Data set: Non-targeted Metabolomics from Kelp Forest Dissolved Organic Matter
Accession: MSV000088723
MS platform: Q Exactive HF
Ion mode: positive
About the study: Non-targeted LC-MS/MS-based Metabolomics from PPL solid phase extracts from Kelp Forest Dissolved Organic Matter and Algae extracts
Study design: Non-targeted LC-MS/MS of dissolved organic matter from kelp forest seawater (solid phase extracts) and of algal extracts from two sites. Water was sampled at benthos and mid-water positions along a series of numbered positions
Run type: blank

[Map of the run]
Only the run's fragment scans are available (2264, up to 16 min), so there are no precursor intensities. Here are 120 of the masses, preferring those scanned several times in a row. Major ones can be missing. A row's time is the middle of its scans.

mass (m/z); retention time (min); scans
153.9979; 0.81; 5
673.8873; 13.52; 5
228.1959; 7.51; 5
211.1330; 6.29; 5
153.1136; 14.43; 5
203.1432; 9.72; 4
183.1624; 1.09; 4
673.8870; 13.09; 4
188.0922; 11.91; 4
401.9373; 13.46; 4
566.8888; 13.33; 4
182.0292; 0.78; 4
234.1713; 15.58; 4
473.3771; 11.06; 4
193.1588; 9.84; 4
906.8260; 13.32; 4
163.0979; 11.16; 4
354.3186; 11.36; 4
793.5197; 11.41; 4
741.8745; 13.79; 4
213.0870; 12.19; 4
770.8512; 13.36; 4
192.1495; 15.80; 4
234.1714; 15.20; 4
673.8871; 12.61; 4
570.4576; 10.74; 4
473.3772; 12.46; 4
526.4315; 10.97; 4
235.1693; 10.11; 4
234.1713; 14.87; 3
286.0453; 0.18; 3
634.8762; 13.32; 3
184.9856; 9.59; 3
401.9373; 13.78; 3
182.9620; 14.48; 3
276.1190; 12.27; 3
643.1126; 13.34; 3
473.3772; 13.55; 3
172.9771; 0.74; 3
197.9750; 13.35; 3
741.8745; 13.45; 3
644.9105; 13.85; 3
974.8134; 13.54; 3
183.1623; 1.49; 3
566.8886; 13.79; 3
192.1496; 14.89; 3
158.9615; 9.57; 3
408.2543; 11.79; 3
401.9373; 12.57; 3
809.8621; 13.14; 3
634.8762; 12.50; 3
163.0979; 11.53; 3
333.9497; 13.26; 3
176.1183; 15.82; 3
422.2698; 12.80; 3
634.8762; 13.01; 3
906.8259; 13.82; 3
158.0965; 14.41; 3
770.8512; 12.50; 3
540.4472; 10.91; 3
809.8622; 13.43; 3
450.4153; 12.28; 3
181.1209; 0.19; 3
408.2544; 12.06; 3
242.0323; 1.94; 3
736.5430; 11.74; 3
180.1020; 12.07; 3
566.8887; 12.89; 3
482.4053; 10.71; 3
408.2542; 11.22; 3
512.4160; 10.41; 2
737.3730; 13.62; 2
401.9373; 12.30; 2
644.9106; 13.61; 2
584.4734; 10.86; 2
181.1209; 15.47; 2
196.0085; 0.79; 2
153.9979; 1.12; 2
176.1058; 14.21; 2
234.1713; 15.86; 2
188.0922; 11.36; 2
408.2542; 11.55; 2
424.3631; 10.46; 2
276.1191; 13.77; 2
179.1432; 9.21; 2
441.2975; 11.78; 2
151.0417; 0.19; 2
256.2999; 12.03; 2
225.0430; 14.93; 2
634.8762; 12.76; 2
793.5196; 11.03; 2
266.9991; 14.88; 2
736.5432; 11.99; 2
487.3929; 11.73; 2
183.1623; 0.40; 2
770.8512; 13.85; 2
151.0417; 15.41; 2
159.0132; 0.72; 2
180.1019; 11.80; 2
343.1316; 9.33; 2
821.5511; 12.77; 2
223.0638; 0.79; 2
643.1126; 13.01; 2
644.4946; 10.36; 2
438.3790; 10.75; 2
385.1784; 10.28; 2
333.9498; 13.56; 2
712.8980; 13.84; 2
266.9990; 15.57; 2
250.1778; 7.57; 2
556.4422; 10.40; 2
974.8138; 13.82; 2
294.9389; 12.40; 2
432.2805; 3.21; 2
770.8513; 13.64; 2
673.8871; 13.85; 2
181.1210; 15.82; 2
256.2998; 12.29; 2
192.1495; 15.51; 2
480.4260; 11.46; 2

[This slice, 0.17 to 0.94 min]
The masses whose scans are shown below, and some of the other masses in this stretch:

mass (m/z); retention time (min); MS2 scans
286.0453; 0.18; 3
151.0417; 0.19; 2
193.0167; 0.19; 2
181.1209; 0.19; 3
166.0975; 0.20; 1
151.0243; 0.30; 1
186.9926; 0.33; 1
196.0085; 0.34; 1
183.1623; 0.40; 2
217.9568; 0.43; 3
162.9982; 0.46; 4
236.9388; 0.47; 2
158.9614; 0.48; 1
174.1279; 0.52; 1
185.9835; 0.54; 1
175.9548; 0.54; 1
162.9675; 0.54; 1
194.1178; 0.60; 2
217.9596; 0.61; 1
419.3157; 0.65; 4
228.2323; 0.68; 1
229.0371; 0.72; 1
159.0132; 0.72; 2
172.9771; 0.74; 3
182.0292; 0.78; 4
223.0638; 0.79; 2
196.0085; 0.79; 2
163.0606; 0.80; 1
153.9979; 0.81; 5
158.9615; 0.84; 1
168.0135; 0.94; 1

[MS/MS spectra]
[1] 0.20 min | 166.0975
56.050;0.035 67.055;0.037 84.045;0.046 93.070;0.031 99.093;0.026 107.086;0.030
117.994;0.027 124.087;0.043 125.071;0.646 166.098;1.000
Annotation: The ion is C8H12N3O+.

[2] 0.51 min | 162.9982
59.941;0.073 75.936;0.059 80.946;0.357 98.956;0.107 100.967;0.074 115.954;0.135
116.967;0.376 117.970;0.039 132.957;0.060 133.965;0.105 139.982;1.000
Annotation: Reads as inorganic or metal-containing ion.

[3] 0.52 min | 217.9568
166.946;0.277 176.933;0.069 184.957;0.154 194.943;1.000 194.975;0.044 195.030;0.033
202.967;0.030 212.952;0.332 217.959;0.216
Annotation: Reads as inorganic or metal-containing ion.

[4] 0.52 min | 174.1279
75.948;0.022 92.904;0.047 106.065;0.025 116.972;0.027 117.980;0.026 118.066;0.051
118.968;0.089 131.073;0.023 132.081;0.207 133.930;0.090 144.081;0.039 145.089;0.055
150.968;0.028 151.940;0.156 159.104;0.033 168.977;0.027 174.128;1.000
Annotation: Mass differences fit C3H6 to 132.081, C4H8 to 118.066, C5H8 to 106.065. The ion is C12H16N+.

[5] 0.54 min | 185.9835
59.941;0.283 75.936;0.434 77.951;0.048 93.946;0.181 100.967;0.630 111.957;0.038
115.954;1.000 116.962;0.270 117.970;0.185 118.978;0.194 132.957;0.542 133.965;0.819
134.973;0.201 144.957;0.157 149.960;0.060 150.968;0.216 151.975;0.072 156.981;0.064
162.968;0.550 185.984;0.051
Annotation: Reads as inorganic or metal-containing ion.

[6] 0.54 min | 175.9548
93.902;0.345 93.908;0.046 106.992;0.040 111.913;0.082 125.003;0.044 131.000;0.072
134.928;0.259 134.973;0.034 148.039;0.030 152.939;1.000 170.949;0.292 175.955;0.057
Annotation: Reads as inorganic or metal-containing ion.

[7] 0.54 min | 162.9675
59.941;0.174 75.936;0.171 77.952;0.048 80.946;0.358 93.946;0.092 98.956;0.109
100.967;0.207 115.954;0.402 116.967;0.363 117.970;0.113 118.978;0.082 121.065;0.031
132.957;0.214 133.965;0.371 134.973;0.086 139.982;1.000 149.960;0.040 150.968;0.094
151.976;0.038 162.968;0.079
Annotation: Reads as inorganic or metal-containing ion.

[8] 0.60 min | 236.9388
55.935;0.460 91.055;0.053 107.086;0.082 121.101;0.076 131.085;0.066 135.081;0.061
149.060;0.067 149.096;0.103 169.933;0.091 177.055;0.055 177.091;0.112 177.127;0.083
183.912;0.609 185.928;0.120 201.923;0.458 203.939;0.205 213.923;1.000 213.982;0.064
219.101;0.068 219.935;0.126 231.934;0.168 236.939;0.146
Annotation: Reads as inorganic or metal-containing ion.

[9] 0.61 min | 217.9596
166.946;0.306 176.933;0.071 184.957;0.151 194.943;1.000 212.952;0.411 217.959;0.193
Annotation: Reads as inorganic or metal-containing ion.

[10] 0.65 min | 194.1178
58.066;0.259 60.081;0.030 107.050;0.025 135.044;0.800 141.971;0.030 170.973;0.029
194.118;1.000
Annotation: Mass differences fit C3H9N to 135.044. Tentatively (4-carboxyphenyl)methyl-trimethylazanium, C[N+](C)(C)Cc1ccc(C(=O)O)cc1 (C11H16NO2, [M]+).
Candidates for C11H16NO2 [M]+, with the chance of each:
- (4-carboxyphenyl)methyl-trimethylazanium, C[N+](C)(C)Cc1ccc(C(=O)O)cc1: 0.57
- (3-carboxyphenyl)methyl-trimethylazanium, C[N+](C)(C)Cc1cccc(C(=O)O)c1: 0.06
- none of these: 0.37

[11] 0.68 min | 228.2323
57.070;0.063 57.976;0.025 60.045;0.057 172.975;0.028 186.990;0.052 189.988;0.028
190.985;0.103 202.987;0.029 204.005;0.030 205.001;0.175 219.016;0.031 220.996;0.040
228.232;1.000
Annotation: The ion is C14H30NO+. A better scan would help confirm this.

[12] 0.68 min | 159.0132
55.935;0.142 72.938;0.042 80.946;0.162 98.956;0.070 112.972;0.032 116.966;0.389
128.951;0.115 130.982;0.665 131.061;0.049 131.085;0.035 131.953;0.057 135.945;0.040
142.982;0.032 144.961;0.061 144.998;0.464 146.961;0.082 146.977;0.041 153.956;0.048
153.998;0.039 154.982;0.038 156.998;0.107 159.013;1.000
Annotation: Reads as inorganic or metal-containing ion.

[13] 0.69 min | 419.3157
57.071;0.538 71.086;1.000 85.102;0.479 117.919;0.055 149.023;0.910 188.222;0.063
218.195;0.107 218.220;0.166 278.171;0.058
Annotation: C26H43O4+; most likely C26H42O4 as [M+H]+. No structure assigned.

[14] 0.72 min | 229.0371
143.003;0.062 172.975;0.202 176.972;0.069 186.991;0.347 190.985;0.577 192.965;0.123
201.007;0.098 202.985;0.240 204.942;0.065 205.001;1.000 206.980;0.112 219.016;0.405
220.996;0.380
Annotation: Mass differences fit C3H6 to 186.991, C4H8 to 172.975.

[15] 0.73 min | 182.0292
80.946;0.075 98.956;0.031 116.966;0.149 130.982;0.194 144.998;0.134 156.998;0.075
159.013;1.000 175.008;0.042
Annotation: Reads as inorganic or metal-containing ion. A better scan would help confirm this.

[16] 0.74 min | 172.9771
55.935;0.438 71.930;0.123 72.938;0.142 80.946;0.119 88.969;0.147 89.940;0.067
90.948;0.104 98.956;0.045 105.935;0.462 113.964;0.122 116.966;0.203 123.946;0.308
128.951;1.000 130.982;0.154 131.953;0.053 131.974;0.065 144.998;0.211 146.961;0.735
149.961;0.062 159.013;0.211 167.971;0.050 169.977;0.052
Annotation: Reads as inorganic or metal-containing ion.

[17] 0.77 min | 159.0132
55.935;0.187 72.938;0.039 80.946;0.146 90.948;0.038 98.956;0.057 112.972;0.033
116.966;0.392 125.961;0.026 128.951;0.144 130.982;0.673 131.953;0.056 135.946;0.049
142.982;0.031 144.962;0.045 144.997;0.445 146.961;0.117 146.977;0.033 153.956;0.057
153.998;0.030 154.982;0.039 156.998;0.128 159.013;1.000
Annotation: Reads as inorganic or metal-containing ion.

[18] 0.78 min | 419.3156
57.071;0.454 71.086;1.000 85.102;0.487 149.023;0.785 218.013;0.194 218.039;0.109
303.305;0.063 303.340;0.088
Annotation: C26H43O4+; most likely C26H42O4 as [M+H]+. No structure assigned.

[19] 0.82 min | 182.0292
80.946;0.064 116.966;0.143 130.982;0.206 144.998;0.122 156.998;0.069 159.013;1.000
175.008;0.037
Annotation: Reads as inorganic or metal-containing ion. A better scan would help confirm this.

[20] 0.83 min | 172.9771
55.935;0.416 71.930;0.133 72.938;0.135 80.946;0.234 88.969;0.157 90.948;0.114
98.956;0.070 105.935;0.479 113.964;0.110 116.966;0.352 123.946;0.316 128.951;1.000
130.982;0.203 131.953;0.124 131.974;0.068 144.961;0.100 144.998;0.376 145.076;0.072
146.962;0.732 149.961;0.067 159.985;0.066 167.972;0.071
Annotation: Reads as inorganic or metal-containing ion.

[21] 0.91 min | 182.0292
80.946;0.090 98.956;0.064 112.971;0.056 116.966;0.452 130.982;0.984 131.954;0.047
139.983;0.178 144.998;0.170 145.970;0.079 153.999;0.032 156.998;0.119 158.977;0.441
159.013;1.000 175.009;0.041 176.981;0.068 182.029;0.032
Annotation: Reads as inorganic or metal-containing ion. A better scan would help confirm this.

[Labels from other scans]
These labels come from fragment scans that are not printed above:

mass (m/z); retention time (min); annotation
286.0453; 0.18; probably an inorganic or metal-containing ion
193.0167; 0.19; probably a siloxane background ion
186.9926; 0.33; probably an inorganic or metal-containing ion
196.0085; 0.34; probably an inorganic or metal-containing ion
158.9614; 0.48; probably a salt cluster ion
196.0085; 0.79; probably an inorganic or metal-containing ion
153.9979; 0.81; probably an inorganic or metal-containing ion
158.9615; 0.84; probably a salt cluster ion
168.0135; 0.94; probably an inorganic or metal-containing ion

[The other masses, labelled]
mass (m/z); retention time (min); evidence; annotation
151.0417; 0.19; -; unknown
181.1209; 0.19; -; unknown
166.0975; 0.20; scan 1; C8H12N3O+
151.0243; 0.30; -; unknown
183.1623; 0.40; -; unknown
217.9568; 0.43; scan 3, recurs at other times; probably an inorganic or metal-containing ion (perhaps background, or a peak's tail)
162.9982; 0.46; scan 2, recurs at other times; probably an inorganic or metal-containing ion (perhaps background, or a peak's tail)
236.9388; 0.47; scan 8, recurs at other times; probably an inorganic or metal-containing ion (perhaps background, or a peak's tail)
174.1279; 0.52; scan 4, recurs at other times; probably C12H16N+ (perhaps background, or a peak's tail)
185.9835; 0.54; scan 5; probably an inorganic or metal-containing ion
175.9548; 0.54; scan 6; probably an inorganic or metal-containing ion
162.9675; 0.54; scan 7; probably an inorganic or metal-containing ion
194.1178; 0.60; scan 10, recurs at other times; tentatively (4-carboxyphenyl)methyl-trimethylazanium, C11H16NO2 [M]+, usually a lab contaminant (perhaps background, or a peak's tail)
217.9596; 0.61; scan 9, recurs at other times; probably an inorganic or metal-containing ion (perhaps background, or a peak's tail)
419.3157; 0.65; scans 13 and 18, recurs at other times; probably C26H42O4 [M+H]+ (perhaps background, or a peak's tail)
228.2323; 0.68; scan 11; probably C14H30NO+
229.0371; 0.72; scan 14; unknown
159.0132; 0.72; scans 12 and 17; probably an inorganic or metal-containing ion
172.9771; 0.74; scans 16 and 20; probably an inorganic or metal-containing ion
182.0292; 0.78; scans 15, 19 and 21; probably an inorganic or metal-containing ion
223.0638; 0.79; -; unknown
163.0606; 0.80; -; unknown